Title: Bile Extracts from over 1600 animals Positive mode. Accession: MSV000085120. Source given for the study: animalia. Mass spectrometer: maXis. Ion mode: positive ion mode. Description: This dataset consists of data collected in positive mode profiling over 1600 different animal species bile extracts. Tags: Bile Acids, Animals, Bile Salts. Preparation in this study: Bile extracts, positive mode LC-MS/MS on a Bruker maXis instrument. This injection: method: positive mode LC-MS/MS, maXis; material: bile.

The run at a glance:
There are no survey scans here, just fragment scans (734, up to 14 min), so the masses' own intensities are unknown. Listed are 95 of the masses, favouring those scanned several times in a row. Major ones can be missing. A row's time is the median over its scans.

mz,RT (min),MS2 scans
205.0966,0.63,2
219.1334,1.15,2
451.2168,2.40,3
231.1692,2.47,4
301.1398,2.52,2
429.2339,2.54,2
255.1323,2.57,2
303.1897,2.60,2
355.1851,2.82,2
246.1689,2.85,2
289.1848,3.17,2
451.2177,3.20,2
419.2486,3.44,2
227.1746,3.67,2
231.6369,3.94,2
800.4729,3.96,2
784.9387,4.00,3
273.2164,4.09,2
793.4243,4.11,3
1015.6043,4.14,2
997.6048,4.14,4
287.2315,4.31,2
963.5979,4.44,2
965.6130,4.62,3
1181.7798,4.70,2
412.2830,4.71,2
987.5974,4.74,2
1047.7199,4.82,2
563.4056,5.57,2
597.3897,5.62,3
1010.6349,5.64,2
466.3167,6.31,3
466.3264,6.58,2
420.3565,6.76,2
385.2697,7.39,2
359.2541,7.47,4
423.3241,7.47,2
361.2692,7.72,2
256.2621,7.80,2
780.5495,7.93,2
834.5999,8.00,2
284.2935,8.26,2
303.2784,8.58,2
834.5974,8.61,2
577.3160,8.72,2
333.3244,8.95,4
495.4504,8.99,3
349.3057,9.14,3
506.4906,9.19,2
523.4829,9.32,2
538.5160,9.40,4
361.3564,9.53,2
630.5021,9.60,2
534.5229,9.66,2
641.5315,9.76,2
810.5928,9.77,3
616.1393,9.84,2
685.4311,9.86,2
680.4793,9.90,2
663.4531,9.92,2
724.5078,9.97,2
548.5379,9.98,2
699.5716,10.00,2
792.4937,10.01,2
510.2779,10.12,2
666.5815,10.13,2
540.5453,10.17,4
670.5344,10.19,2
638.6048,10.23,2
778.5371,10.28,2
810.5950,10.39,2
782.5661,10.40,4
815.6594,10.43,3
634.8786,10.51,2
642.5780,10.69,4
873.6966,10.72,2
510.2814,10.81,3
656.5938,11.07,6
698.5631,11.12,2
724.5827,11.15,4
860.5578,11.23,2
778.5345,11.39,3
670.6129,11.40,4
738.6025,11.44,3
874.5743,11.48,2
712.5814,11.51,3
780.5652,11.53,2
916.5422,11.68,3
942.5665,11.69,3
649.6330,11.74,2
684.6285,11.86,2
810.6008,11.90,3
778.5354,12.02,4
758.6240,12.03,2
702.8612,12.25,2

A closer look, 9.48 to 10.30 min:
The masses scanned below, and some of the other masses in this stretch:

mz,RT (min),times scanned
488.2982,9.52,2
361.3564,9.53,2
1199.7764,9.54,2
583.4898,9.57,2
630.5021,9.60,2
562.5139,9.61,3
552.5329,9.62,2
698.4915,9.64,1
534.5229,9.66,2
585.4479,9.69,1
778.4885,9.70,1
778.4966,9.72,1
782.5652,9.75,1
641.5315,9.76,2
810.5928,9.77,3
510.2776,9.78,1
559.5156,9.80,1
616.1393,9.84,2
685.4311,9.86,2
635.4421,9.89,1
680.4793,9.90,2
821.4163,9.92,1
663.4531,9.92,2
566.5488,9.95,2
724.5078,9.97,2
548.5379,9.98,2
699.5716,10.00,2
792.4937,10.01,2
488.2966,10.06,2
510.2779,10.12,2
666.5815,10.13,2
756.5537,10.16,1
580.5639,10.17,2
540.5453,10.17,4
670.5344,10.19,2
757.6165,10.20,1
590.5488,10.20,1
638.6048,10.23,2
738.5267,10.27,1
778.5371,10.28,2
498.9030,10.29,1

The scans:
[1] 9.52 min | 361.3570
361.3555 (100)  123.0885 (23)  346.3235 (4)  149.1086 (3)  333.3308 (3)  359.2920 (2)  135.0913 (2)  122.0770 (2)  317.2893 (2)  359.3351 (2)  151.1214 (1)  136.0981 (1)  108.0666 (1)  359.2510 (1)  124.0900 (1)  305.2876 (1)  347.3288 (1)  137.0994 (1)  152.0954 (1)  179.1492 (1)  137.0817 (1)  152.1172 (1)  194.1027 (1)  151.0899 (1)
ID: Best ion formula, uncertain: C24H45N2+. A better scan would help confirm this.

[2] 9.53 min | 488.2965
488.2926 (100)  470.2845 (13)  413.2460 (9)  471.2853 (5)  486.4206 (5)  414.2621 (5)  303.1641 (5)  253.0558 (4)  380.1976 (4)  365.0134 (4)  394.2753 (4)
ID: Composition C26H43NNaO6+; not identified further. A better scan would help confirm this.

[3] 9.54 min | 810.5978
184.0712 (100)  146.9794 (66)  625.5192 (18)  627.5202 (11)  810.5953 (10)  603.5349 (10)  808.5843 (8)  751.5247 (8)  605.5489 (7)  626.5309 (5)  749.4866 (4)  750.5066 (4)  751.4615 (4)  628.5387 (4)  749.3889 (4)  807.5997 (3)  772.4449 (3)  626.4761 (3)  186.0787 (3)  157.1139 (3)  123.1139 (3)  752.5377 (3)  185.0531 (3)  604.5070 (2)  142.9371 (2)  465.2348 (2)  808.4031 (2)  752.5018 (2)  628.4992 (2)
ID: Probably PC 38:4, C46H84NO8P, as [M+H]+.
Peak formulas, by exact mass: 184.0712 = C5H15NO4P+; 603.5349 = C39H71O4+; 605.5489 = C39H73O4+; 751.5247 = C43H76O8P+ (loss of C3H9N); 810.5953 = precursor

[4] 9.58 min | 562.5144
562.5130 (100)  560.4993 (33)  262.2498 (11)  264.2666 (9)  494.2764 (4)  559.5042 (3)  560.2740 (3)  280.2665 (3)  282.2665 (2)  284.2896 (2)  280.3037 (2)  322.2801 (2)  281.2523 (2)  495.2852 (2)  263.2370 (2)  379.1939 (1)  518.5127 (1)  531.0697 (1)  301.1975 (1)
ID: Composition C36H68NO3+; not identified further. A better scan would help confirm this.

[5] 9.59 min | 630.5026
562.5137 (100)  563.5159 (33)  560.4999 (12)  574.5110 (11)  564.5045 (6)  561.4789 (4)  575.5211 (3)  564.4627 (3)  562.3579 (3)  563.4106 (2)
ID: Likely inorganic or metal-containing ion.

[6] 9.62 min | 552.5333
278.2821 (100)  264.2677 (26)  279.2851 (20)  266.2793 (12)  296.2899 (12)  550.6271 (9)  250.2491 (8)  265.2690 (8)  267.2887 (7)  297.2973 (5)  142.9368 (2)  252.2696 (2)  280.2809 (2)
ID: Best ion formula, uncertain: C35H70NO3+. This ion alone may not settle the call.
Peak formulas, by exact mass: 250.2491 = C17H32N+; 264.2677 = C18H34N+; 278.2821 = C19H36N+

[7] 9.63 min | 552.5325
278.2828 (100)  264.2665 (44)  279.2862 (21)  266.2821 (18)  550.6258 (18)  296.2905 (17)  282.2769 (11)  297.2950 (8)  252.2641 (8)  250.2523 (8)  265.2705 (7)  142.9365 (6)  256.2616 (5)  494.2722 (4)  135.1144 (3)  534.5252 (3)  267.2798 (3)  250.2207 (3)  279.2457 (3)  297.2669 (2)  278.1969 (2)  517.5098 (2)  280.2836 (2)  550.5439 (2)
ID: [M+H]+ of Cer 35:1;O2, C35H69NO3 (rule-based lipid annotation).
Peak formulas, by exact mass: 250.2523 = C17H32N+; 256.2616 = C16H34NO+; 264.2665 = C18H34N+; 266.2821 = C18H36N+; 278.2828 = C19H36N+; 282.2769 = C18H36NO+; 296.2905 = C19H38NO+

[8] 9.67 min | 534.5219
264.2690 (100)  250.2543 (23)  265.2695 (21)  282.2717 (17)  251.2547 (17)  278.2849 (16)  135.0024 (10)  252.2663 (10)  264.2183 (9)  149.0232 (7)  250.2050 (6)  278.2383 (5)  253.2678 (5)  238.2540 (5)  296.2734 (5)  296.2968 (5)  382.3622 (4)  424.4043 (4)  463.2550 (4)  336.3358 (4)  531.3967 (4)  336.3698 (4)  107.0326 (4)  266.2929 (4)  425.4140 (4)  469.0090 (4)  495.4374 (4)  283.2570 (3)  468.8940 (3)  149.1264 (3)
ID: Elutes with scan 7, and together they fit one molecule, C35H69NO3, as [M+H]+ there and [M+H-H2O]+ here. [M+H-H2O]+ of Cer 18:1;O2/17:0, C35H69NO3 (rule-based lipid annotation).
Peak formulas, by exact mass: 238.2540 = C16H32N+; 250.2543 = C17H32N+; 252.2663 = C17H34N+; 264.2690 = C18H34N+; 278.2849 = C19H36N+; 296.2968 = C19H38NO+; 382.3622 = C24H48NO2+

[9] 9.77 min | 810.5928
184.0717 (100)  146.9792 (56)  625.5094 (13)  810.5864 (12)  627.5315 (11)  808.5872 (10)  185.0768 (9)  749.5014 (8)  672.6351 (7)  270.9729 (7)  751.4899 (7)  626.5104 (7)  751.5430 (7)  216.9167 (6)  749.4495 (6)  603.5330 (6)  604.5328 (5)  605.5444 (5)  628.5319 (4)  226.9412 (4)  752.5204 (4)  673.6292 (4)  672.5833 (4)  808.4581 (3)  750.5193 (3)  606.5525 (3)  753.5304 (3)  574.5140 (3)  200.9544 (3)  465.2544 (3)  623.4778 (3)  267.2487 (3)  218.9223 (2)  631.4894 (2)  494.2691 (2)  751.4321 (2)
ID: Probably PC 38:4, C46H84NO8P, as [M+H]+.
Peak formulas, by exact mass: 184.0717 = C5H15NO4P+; 603.5330 = C39H71O4+; 627.5315 = C41H71O4+

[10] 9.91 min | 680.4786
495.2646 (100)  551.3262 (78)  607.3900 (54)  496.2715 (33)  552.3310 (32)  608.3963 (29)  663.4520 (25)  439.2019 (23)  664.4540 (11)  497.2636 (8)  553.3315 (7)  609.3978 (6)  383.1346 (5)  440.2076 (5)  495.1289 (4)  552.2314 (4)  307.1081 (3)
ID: [M+NH4]+ of C42H63O4P, probably Tris(2,4-di-tert-butylphenyl)phosphate, CC(C)(C)c1ccc(OP(=O)(Oc2ccc(C(C)(C)C)cc2C(C)(C)C)Oc2ccc(C(C)(C)C)cc2C(C)(C)C)c(C(C)(C)C)c1. Likely class: Organic phosphoric acids and derivatives.
Ranked candidates for C42H63O4P [M+NH4]+: Tris(2,4-di-tert-butylphenyl)phosphate, CC(C)(C)c1ccc(OP(=O)(Oc2ccc(C(C)(C)C)cc2C(C)(C)C)Oc2ccc(C(C)(C)C)cc2C(C)(C)C)c(C(C)(C)C)c1 80%; other 20%
Peak formulas, by exact mass: 383.1346 = C22H24O4P+; 439.2019 = C26H32O4P+; 495.2646 = C30H40O4P+; 551.3262 = C34H48O4P+; 607.3900 = C38H56O4P+ (loss of C4H11N); 663.4520 = C42H64O4P+ (loss of NH3)

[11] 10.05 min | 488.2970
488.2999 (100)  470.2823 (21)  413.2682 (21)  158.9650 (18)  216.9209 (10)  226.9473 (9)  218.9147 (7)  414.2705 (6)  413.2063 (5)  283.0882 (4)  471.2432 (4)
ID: Likely glycocholic acid, CC(CCC(=O)NCC(=O)O)C1CCC2C3C(O)CC4CC(O)CCC4(C)C3CC(O)C12C or a close isomer (C26H43NO6, [M+Na]+).

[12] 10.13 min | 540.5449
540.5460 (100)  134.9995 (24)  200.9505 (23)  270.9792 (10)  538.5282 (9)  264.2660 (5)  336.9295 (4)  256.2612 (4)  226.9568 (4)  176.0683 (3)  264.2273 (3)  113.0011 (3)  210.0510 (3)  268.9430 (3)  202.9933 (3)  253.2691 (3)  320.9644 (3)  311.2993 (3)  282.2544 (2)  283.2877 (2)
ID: Likely inorganic or metal-containing ion. A better scan would help confirm this.

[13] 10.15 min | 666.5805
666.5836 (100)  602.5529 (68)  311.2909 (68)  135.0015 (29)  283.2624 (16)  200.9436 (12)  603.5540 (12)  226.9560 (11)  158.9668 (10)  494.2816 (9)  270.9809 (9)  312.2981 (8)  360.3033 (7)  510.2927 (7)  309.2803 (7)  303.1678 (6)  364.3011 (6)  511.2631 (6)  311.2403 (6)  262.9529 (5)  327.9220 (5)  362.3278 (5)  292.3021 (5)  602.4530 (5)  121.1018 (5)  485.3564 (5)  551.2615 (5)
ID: Likely inorganic or metal-containing ion. A better scan would help confirm this.

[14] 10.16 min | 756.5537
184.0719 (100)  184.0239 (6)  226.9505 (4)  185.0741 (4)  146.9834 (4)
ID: C42H79NO8P+; most likely C42H78NO8P as [M+H]+. No structure assigned. Likely class: Glycerophospholipids.
Peak formulas, by exact mass: 184.0239 = C7H6NO5+; 184.0719 = C5H15NO4P+

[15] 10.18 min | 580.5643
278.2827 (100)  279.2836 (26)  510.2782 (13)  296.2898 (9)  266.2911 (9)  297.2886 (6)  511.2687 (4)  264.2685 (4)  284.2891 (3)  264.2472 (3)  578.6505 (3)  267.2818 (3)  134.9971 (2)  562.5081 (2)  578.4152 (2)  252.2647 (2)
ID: C37H74NO3+; most likely C37H73NO3 as [M+H]+. No structure assigned. Likely class: Sphingolipids. A better scan would help confirm this.
Peak formulas, by exact mass: 278.2827 = C19H36N+

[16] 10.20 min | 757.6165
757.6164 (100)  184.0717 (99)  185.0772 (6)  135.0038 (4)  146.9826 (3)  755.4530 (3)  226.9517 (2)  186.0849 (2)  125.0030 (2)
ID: C43H86N2O6P+; most likely C43H85N2O6P as [M+H]+. No structure assigned. Likely class: Sphingolipids.
Peak formulas, by exact mass: 184.0717 = C5H15NO4P+; 757.6164 = precursor

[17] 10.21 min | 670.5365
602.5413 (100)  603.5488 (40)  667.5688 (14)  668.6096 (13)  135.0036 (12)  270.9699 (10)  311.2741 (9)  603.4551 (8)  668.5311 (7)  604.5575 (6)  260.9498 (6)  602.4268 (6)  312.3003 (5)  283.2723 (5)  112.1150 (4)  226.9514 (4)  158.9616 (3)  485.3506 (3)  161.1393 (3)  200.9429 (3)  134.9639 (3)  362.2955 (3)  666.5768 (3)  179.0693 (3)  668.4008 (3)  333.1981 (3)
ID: Likely inorganic or metal-containing ion. A better scan would help confirm this.

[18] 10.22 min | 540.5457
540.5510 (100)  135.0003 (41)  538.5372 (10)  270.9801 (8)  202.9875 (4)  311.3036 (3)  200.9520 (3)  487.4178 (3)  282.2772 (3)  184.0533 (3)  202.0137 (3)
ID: Likely inorganic or metal-containing ion. A better scan would help confirm this.

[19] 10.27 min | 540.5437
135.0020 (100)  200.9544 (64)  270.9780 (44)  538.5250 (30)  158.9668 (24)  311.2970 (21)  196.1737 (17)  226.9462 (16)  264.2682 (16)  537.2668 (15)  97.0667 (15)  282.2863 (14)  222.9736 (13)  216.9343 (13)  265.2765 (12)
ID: Likely inorganic or metal-containing ion.

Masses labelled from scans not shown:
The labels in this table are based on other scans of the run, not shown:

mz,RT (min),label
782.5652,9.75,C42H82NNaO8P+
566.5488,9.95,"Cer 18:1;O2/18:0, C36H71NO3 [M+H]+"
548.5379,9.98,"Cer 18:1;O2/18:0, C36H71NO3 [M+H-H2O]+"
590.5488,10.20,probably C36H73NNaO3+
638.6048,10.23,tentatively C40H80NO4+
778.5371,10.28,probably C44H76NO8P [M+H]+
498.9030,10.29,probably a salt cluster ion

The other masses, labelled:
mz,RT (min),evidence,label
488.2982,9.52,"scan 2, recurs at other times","probably C26H43NNaO6+ (perhaps background, or a peak's tail)"
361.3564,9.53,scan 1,tentatively C24H45N2+
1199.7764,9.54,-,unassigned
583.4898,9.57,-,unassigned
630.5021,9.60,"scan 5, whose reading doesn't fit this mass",unassigned
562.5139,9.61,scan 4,probably C36H68NO3+
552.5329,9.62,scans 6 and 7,"Cer 35:1;O2, C35H69NO3 [M+H]+"
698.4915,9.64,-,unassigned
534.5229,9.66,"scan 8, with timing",probably [M+H-H2O]+ of the molecule that gives 552.5329 (Cer 35:1;O2)
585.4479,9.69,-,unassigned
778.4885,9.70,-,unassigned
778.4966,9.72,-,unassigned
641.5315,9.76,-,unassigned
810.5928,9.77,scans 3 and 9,"likely PC 38:4, C46H84NO8P [M+H]+"
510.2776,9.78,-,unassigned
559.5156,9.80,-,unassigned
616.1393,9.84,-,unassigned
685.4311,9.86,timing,"probably [M+Na]+ of the molecule that gives 680.4793 (likely Tris(2,4-di-tert-butylphenyl)phosphate), usually a lab contaminant"
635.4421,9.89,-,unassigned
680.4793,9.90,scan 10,"likely Tris(2,4-di-tert-butylphenyl)phosphate, C42H63O4P [M+NH4]+, usually a lab contaminant"
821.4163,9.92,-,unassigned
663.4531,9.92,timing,"probably [M+H]+ of the molecule that gives 680.4793 (likely Tris(2,4-di-tert-butylphenyl)phosphate), usually a lab contaminant"
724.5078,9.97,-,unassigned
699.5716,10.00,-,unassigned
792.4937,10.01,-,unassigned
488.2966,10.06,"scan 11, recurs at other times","likely glycocholic acid or an isomer, C26H43NO6 [M+Na]+ (perhaps background, or a peak's tail)"
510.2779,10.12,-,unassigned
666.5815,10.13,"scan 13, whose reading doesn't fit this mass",unassigned
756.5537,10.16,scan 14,probably C42H78NO8P [M+H]+
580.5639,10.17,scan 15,probably C37H73NO3 [M+H]+
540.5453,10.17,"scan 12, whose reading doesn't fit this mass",unassigned
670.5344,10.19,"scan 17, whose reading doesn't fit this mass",unassigned
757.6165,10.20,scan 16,probably C43H85N2O6P [M+H]+
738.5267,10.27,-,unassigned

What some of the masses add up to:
- At 9.62 min, 2 masses probably come from one molecule, Cer 35:1;O2 (C35H69NO3): 552.5329 [M+H]+ and 534.5229 [M+H-H2O]+.
- At 9.90 min, 3 masses probably come from one molecule, likely Tris(2,4-di-tert-butylphenyl)phosphate (C42H63O4P), usually a lab contaminant: 680.4793 [M+NH4]+, 663.4531 [M+H]+ and 685.4311 [M+Na]+.